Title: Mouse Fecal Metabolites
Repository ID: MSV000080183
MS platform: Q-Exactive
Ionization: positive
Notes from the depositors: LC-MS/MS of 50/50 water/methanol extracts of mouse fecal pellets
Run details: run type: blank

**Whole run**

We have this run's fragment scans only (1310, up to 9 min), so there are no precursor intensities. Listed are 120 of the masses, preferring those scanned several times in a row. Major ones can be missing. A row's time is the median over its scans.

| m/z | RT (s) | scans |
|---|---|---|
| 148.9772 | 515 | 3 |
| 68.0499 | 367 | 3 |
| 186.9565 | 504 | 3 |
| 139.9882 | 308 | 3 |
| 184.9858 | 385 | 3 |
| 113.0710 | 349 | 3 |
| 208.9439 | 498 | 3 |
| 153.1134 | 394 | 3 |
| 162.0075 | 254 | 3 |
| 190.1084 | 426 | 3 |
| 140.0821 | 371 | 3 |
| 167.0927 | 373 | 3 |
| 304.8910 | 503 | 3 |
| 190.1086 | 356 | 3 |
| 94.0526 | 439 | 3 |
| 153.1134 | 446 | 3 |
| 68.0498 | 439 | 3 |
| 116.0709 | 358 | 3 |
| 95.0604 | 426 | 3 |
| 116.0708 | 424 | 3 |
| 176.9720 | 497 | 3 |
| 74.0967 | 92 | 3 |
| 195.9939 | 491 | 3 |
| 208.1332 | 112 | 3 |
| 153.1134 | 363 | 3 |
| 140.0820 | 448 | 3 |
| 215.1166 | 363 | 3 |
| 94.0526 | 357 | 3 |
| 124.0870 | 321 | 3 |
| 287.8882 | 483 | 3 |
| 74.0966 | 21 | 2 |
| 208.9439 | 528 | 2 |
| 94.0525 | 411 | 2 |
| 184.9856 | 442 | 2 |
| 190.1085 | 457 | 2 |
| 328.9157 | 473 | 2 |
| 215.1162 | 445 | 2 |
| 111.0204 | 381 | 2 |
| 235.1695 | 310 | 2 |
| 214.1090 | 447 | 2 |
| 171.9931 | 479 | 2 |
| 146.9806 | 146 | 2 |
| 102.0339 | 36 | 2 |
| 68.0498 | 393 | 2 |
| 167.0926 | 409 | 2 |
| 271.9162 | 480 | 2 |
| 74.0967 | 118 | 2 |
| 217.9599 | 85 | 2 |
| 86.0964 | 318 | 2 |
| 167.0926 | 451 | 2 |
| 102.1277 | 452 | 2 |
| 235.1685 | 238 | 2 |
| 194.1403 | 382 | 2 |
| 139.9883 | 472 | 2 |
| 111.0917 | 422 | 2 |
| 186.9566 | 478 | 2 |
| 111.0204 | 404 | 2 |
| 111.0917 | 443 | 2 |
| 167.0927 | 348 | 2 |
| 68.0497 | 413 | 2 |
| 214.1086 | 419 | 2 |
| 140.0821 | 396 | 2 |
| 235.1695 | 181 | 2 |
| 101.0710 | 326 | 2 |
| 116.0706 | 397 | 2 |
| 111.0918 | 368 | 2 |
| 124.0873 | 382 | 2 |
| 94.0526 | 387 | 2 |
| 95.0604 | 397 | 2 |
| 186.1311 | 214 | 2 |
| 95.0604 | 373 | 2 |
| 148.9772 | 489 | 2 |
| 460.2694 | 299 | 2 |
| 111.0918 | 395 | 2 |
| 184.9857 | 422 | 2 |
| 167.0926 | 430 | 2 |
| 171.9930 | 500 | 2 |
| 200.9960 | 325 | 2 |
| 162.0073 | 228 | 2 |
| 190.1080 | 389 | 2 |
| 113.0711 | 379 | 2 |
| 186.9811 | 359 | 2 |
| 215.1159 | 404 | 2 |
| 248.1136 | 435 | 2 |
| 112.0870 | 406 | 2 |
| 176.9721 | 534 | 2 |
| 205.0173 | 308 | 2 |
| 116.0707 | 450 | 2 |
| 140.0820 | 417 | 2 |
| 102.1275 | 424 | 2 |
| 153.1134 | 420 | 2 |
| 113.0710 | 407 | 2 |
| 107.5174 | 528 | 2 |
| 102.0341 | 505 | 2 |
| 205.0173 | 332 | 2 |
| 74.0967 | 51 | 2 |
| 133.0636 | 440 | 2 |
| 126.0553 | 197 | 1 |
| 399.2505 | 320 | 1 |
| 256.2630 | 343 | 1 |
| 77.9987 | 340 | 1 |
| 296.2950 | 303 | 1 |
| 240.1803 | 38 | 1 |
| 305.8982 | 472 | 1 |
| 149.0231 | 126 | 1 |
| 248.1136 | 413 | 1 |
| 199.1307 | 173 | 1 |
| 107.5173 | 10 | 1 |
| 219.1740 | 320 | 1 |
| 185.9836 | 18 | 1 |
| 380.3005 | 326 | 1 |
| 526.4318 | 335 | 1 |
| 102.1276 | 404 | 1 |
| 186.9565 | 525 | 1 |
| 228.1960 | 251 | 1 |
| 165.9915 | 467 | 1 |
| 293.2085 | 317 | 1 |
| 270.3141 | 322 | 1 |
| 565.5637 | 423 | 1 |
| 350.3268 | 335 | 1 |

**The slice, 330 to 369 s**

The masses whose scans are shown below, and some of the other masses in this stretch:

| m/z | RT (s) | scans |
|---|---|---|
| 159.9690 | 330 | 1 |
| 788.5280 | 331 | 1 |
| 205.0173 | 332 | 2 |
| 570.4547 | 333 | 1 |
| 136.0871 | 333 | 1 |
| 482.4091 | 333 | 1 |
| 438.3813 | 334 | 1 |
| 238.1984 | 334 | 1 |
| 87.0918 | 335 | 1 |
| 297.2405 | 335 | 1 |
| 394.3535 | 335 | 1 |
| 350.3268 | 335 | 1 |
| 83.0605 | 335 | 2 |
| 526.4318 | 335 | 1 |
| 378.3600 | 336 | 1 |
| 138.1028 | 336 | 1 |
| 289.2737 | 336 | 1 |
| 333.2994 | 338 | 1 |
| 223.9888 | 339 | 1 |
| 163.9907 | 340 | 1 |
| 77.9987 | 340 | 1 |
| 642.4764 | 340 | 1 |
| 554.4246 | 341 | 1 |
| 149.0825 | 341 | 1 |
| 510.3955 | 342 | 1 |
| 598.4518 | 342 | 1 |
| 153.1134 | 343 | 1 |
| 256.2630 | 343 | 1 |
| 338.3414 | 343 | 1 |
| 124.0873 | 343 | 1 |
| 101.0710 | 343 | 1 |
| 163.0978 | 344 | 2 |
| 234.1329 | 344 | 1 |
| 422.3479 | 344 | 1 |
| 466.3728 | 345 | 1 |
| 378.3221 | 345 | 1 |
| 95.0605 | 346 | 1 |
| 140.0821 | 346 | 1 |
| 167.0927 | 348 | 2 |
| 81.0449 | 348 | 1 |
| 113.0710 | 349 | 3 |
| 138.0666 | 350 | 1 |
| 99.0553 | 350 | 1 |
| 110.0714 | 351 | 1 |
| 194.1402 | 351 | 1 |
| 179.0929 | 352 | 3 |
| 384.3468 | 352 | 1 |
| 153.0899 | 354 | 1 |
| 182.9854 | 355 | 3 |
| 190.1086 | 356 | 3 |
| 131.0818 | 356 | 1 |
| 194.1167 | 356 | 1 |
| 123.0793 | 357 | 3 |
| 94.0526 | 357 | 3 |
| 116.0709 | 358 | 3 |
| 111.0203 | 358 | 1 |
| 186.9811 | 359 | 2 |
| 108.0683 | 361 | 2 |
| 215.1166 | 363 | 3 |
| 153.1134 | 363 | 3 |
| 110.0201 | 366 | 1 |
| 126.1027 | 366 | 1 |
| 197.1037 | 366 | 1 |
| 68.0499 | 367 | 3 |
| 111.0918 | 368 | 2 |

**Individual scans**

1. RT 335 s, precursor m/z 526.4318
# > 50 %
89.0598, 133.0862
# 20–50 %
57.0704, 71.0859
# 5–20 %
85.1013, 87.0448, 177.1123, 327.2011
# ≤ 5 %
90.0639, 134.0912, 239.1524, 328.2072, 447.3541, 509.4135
Tentatively CCCCCCCCCCCCCOCCOCCOCCOCCOCCOCCOCCO or a related isomer (C27H56O8, [M+NH4]+).
Fragment ions:
57.0704 C4H9+
71.0859 C5H11+
85.1013 C6H13+
87.0448 C4H7O2+
327.2011 C14H31O8+

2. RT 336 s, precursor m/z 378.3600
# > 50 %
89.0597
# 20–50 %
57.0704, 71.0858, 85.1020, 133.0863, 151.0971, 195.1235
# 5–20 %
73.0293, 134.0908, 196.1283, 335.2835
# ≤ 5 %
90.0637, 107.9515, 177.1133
Tentatively 2-[2-(2-pentadecoxyethoxy)ethoxy]ethanol, CCCCCCCCCCCCCCCOCCOCCOCCO or a related isomer (C21H44O4, [M+NH4]+). Likely class: Organooxygen compounds.
Fragment ions:
57.0704 C4H9+
71.0858 C5H11+
73.0293 C3H5O2+
85.1020 C6H13+
151.0971 C6H15O4+

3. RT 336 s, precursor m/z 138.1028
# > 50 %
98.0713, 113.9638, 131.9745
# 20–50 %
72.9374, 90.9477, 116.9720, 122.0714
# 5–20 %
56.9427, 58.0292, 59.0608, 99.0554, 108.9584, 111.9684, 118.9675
Composition C7H12N3+; not identified further. Much of the strong signal is not assigned to this ion.

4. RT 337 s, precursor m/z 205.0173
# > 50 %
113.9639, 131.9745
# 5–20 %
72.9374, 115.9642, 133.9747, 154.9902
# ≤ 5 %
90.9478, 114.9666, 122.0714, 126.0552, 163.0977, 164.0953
Likely inorganic or metal-containing ion.

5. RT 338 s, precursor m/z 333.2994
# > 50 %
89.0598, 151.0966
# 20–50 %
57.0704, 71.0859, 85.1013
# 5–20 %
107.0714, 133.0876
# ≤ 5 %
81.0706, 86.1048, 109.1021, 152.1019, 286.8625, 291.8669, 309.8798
Tentatively 2-[2-(2-tridecoxyethoxy)ethoxy]ethanol, CCCCCCCCCCCCCOCCOCCOCCO or a related isomer (C19H40O4, [M+H]+). Likely class: Organooxygen compounds.
Fragment ions:
57.0704 C4H9+
71.0859 C5H11+
85.1013 C6H13+
107.0714 C4H11O3+
151.0966 C6H15O4+

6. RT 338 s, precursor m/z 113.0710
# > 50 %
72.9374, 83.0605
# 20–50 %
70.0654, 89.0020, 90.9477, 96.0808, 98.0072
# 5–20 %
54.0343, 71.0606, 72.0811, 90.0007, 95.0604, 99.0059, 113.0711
Ion formula probably C5H9N2O+. This spectrum alone may not be enough to confirm it.

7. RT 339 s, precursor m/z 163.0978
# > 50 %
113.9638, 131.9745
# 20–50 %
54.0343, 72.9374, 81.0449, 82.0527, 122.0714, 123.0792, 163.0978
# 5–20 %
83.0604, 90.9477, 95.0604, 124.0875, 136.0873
Composition C8H11N4+; not identified further. Much of the strong signal is not assigned to this ion.

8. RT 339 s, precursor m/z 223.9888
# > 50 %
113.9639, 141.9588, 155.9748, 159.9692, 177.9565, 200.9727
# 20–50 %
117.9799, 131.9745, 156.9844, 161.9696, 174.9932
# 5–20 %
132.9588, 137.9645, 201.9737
Likely inorganic or metal-containing ion.

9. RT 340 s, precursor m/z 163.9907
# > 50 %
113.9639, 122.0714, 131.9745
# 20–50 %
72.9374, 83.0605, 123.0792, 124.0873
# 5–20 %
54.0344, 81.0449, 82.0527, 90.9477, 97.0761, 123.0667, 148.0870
Reads as iron adduct ion (FeC5H6N3+). This scan alone may not settle the call.

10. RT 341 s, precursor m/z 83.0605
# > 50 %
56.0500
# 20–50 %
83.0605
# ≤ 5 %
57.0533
C4H7N2+; most likely C4H6N2 as [M+H]+. No structure assigned.
Possible structures for C4H6N2 [M+H]+ (probability):
0.39 Fomepizole, Cc1cn[nH]c1
0.09 4-methylimidazole, Cc1cnc[nH]1
0.52 none of these
Fragment ions:
56.0500 C3H6N+ (HCN lost)
83.0605 C4H7N2+ (precursor)

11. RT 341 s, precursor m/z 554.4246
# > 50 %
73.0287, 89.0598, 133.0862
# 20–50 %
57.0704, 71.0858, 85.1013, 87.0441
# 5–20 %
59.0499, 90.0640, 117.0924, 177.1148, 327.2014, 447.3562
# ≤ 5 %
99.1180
C28H60NO9+; most likely C28H56O9 as [M+NH4]+. No structure assigned. This scan alone may not settle the call.
Possible structures for C28H56O9 [M+NH4]+ (probability):
0.21 CCCCCCCCCCCCCC(=O)OCCOCCOCCOCCOCCOCCOCCO
0.79 none of these
Fragment ions:
57.0704 C4H9+
59.0499 C3H7O+
71.0858 C5H11+
73.0287 C3H5O2+
85.1013 C6H13+
87.0441 C4H7O2+
89.0598 C4H9O2+
99.1180 C7H15+
133.0862 C6H13O3+
177.1148 C11H15NO+•
327.2014 C14H31O8+

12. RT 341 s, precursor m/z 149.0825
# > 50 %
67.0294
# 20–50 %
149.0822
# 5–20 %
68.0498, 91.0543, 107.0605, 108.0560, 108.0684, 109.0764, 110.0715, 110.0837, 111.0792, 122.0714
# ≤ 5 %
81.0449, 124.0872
C7H9N4+; most likely C7H8N4 as [M+H]+. No structure assigned.
Possible structures for C7H8N4 [M+H]+ (probability):
0.40 (2,6-dimethylpyrimidin-4-yl)cyanamide, Cc1cc(NC#N)nc(C)n1
0.14 (4,6-Dimethylpyrimidin-2-yl)cyanamide, Cc1cc(C)nc(NC#N)n1
0.10 5,7-dimethyl-[1,2,4]triazolo[1,5-a]pyrimidine, Cc1cc(C)n2ncnc2n1
0.36 none of these
Fragment ions:
67.0294 C3H3N2+ (C4H6N2 lost)
68.0498 C4H6N+ (C3H3N3 lost)
81.0449 C4H5N2+ (C3H4N2 lost)
107.0605 C6H7N2+ (CH2N2 lost)
108.0560 C5H6N3+ (C2H3N lost)
108.0684 C6H8N2+•
109.0764 C6H9N2+ (CN2 lost)
110.0715 C5H8N3+ (C2HN lost)
122.0714 C6H8N3+ (HCN lost)
149.0822 C7H9N4+ (precursor)

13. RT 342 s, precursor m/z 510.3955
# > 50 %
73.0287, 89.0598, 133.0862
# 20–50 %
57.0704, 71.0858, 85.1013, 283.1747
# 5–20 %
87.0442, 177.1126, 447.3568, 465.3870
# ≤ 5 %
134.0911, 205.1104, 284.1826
Ion formula probably C26H56NO8+. This scan alone may not settle the call.
Possible structures for C26H52O8 [M+NH4]+ (probability):
0.22 CCCCCCCCCCCCCC(=O)OCCOCCOCCOCCOCCOCCO
0.78 none of these
Fragment ions:
57.0704 C4H9+
71.0858 C5H11+
73.0287 C3H5O2+
85.1013 C6H13+
87.0442 C4H7O2+
89.0598 C4H9O2+
133.0862 C6H13O3+
177.1126 C8H17O4+
283.1747 C12H27O7+

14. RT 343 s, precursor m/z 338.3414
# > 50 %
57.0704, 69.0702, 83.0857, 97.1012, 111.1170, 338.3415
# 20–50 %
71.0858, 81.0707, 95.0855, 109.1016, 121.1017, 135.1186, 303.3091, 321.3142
A weak lead: FA 22:1 amide, C22H43NO, [M+H]+.
Fragment ions:
57.0704 C4H9+
69.0702 C5H9+
71.0858 C5H11+
81.0707 C6H9+
83.0857 C6H11+
95.0855 C7H11+
97.1012 C7H13+
109.1016 C8H13+
111.1170 C8H15+
121.1017 C9H13+
321.3142 C22H41O+ (NH3 lost)
338.3415 C22H44NO+ (precursor)

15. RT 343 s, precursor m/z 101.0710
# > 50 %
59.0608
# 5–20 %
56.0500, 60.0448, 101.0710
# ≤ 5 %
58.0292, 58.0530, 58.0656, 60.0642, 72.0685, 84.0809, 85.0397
C4H9N2O+; most likely C4H8N2O as [M+H]+. No structure assigned. Likely class: Carboxylic acids and derivatives.
Possible structures for C4H8N2O [M+H]+ (probability):
0.10 N-(1-aminoethylidene)acetamide, CC(=O)N=C(C)N
0.05 N-(methyliminomethyl)acetamide, CN=CNC(C)=O
0.85 none of these
Fragment ions:
56.0500 C3H6N+ (CH3NO lost)
59.0608 C2H7N2+ (C2H2O lost)
60.0448 C2H6NO+ (C2H3N lost)
101.0710 C4H9N2O+ (precursor)

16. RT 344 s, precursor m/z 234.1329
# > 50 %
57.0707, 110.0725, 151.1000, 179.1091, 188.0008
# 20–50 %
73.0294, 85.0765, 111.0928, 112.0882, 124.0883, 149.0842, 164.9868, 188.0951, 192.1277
Ion formula probably C11H16N5O+. This spectrum alone may not be enough to confirm it.
Fragment ions:
57.0707 C4H9+
85.0765 C4H9N2+
111.0928 C6H11N2+
149.0842 C9H11NO+•
151.1000 C9H13NO+•

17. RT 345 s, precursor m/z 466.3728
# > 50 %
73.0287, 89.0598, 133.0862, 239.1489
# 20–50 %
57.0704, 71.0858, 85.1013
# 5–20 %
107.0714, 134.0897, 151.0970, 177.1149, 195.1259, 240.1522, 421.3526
C24H52NO7+; most likely C24H48O7 as [M+NH4]+. No structure assigned. Likely class: Carboxylic acids and derivatives. This scan alone may not settle the call.
Possible structures for C24H48O7 [M+NH4]+ (probability):
0.06 CCCCCCCCCCCCCC(=O)OCCOCCOCCOCCOCCO
0.05 CCCCCCCCCCCCCOCCOCCOCCOCCOCCOC=O (in silico)
0.03 CCCCCCCCCCCCOCCOCCOCCOCCOCCOC(C)=O
0.86 none of these
Fragment ions:
57.0704 C4H9+
71.0858 C5H11+
73.0287 C3H5O2+
85.1013 C6H13+
107.0714 C4H11O3+
151.0970 C6H15O4+
239.1489 C10H23O6+
421.3526 C23H49O6+ (CH3NO lost)

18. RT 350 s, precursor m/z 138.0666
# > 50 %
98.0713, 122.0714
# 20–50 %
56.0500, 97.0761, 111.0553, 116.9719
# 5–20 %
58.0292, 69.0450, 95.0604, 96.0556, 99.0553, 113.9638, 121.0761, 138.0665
Ion formula probably C6H8N3O+.
Fragment ions:
56.0500 C3H6N+ (C3H2N2O lost)
58.0292 C2H4NO+ (C4H4N2 lost)
69.0450 C3H5N2+ (C3H3NO lost)
95.0604 C5H7N2+ (HNCO lost)
96.0556 C4H6N3+ (C2H2O lost)
99.0553 C4H7N2O+ (C2HN lost)
111.0553 C5H7N2O+ (HCN lost)
138.0665 C6H8N3O+ (precursor)

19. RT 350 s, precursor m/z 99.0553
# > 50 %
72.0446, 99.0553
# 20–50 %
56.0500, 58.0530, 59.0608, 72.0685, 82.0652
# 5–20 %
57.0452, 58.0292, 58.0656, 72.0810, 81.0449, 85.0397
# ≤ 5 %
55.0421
C4H7N2O+; most likely C4H6N2O as [M+H]+. No structure assigned.
Fragment ions:
56.0500 C3H6N+ (HNCO lost)
57.0452 C2H5N2+ (C2H2O lost)
58.0292 C2H4NO+ (C2H3N lost)
72.0446 C3H6NO+ (HCN lost)
81.0449 C4H5N2+ (H2O lost)
85.0397 C3H5N2O+ (CH2 lost)
99.0553 C4H7N2O+ (precursor)

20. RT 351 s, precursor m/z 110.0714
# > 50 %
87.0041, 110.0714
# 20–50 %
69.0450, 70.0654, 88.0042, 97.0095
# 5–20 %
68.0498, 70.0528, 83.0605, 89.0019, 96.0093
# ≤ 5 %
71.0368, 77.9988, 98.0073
Composition C5H8N3+; not identified further. This scan alone may not settle the call.

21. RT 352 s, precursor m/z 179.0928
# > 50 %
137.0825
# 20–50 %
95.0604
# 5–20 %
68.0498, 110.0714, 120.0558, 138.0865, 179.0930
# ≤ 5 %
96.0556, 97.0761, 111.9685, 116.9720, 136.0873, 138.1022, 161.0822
C8H11N4O+; most likely C8H10N4O as [M+H]+. No structure assigned.
Fragment ions:
68.0498 C4H6N+
95.0604 C5H7N2+ (C3H4N2O lost)
110.0714 C5H8N3+ (C3H3NO lost)
120.0558 C6H6N3+ (C2H5NO lost)
137.0825 C6H9N4+ (C2H2O lost)
179.0930 C8H11N4O+ (precursor)

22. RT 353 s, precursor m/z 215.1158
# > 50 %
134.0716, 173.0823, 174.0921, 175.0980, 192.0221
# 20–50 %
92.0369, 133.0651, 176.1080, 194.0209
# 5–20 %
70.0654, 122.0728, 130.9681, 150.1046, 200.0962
Low-mass fragments fit 70.0654 C4H8N+. Often a marker: 70.0654 (proline immonium); isomers are possible.

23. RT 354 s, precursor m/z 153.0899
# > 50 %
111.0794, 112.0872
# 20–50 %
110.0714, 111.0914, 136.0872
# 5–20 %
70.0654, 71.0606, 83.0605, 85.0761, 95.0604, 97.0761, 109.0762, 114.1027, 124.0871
Precursor loses C2H2O to 111.0794. Low-mass fragments fit 111.0914 C6H11N2+, 109.0762 C6H9N2+, 97.0761 C5H9N2+, 95.0604 C5H7N2+, 85.0761 C4H9N2+, 83.0605 C4H7N2+.

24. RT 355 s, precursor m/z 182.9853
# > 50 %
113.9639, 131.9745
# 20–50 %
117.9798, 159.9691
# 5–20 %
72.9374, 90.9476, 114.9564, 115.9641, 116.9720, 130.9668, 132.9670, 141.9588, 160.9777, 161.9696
Likely inorganic or metal-containing ion.

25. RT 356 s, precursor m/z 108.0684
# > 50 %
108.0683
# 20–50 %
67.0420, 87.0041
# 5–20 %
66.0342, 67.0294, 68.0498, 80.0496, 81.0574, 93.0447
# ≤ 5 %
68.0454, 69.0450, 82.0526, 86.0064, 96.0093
Precursor loses HCN to 81.0574. Low-mass fragments fit 93.0447 C5H5N2+, 80.0496 C5H6N+, 69.0450 C3H5N2+, 68.0498 C4H6N+, 67.0294 C3H3N2+, 66.0342 C4H4N+.

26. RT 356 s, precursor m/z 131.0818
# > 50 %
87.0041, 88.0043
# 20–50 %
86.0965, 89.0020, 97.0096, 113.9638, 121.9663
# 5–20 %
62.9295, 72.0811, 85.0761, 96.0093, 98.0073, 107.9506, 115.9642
Composition C5H11N2O2+; not identified further. This scan alone may not settle the call. Much of the strong signal is not assigned to this ion.

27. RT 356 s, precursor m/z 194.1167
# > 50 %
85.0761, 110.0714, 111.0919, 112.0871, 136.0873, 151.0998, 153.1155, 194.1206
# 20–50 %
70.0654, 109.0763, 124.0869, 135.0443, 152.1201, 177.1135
Precursor loses C3H9N to 135.0443. Low-mass fragments fit 85.0761 C4H9N2+, 70.0654 C4H8N+. Often a marker: 70.0654 (proline immonium); isomers are possible.

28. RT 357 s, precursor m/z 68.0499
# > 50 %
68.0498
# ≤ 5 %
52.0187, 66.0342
C4H6N+; most likely C4H5N as [M+H]+. No structure assigned.
Possible structures for C4H5N [M+H]+ (probability):
0.24 Pyrrole, c1cc[nH]c1
0.76 none of these
Fragment ions:
52.0187 C3H2N+ (CH4 lost)
68.0498 C4H6N+ (precursor)

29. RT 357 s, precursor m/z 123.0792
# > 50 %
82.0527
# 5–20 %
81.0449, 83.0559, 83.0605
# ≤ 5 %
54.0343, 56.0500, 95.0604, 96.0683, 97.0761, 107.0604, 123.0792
Low-mass fragments fit 83.0605 C4H7N2+, 81.0449 C4H5N2+.

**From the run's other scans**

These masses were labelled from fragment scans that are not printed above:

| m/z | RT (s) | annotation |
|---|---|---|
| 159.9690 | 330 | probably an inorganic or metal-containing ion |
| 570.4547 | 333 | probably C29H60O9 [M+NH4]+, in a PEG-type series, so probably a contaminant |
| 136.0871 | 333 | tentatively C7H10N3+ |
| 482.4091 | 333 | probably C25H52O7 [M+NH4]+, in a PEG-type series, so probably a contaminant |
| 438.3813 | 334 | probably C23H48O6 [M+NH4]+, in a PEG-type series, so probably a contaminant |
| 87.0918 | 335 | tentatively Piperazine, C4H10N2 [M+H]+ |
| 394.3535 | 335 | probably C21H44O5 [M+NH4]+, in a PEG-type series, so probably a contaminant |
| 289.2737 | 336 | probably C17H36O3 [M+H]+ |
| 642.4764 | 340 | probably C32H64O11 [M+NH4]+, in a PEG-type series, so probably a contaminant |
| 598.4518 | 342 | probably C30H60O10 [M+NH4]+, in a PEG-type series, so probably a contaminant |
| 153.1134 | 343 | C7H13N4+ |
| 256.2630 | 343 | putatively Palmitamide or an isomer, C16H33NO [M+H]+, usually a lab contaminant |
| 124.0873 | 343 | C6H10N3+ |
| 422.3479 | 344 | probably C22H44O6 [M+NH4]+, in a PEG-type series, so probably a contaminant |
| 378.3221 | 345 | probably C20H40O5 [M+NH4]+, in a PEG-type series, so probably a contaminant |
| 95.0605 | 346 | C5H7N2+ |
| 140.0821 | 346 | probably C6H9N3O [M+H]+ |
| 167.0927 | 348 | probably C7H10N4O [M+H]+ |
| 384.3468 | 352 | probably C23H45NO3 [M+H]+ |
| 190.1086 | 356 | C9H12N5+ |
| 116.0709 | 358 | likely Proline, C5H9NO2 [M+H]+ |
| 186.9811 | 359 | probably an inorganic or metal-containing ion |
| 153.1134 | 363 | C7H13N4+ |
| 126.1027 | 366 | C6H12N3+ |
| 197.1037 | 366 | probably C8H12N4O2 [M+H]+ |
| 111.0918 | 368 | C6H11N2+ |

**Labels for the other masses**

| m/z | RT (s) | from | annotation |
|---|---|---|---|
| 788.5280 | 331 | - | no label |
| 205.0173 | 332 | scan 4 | probably an inorganic or metal-containing ion |
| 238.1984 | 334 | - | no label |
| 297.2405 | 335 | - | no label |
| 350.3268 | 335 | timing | probably [M+NH4]+ of the molecule that gives 333.2994 (tentatively 2-[2-(2-tridecoxyethoxy)ethoxy]ethanol or an isomer), usually a lab contaminant |
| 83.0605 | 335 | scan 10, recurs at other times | probably C4H6N2 [M+H]+ (perhaps background, or a peak's tail) |
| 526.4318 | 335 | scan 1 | tentatively CCCCCCCCCCCCCOCCOCCOCCOCCOCCOCCOCCO or an isomer, C27H56O8 [M+NH4]+, usually a lab contaminant |
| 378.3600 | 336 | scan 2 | tentatively 2-[2-(2-pentadecoxyethoxy)ethoxy]ethanol or an isomer, C21H44O4 [M+NH4]+, usually a lab contaminant |
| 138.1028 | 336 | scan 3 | probably C7H12N3+ (the spectrum may be mixed) |
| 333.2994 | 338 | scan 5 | tentatively 2-[2-(2-tridecoxyethoxy)ethoxy]ethanol or an isomer, C19H40O4 [M+H]+, usually a lab contaminant |
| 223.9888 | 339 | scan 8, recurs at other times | probably an inorganic or metal-containing ion (perhaps background, or a peak's tail) |
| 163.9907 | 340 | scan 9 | probably an iron adduct ion |
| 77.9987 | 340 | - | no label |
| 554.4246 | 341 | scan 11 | probably C28H56O9 [M+NH4]+, in a PEG-type series, so probably a contaminant |
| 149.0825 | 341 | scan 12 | probably C7H8N4 [M+H]+ |
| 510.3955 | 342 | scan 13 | tentatively C26H56NO8+, in a PEG-type series, so probably a contaminant |
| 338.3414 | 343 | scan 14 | tentatively FA 22:1 amide, C22H43NO [M+H]+, usually a lab contaminant |
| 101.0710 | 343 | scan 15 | probably C4H8N2O [M+H]+ |
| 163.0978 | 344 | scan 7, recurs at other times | probably C8H11N4+ (the spectrum may be mixed) (perhaps background, or a peak's tail) |
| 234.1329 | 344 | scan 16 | tentatively C11H16N5O+ |
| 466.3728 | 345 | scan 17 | probably C24H48O7 [M+NH4]+, in a PEG-type series, so probably a contaminant |
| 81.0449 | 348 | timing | probably [M+H-H2O]+ of the molecule that gives 99.0553 (C4H6N2O) |
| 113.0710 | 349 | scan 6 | tentatively C5H9N2O+ |
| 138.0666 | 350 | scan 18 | tentatively C6H8N3O+ |
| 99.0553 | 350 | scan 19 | probably C4H6N2O [M+H]+ |
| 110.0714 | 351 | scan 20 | probably C5H8N3+ |
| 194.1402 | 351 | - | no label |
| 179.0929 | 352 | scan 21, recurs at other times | probably C8H10N4O [M+H]+ (perhaps background, or a peak's tail) |
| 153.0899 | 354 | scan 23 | no label |
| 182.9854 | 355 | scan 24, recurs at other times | probably an inorganic or metal-containing ion (perhaps background, or a peak's tail) |
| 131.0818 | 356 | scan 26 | probably C5H11N2O2+ (the spectrum may be mixed) |
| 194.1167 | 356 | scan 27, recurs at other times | no label (perhaps background, or a peak's tail) |
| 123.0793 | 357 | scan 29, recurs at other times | no label (perhaps background, or a peak's tail) |
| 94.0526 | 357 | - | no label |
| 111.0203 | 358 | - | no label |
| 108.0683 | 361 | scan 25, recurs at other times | no label (perhaps background, or a peak's tail) |
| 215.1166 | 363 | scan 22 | no label |
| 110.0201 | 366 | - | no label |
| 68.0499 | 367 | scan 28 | probably C4H5N [M+H]+ |

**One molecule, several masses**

- At 338 s, 2 masses probably come from one molecule, tentatively 2-[2-(2-tridecoxyethoxy)ethoxy]ethanol or an isomer (C19H40O4), usually a lab contaminant: 333.2994 [M+H]+ and 350.3268 [M+NH4]+.
- At 350 s, 2 masses probably come from one molecule, C4H6N2O: 99.0553 [M+H]+ and 81.0449 [M+H-H2O]+.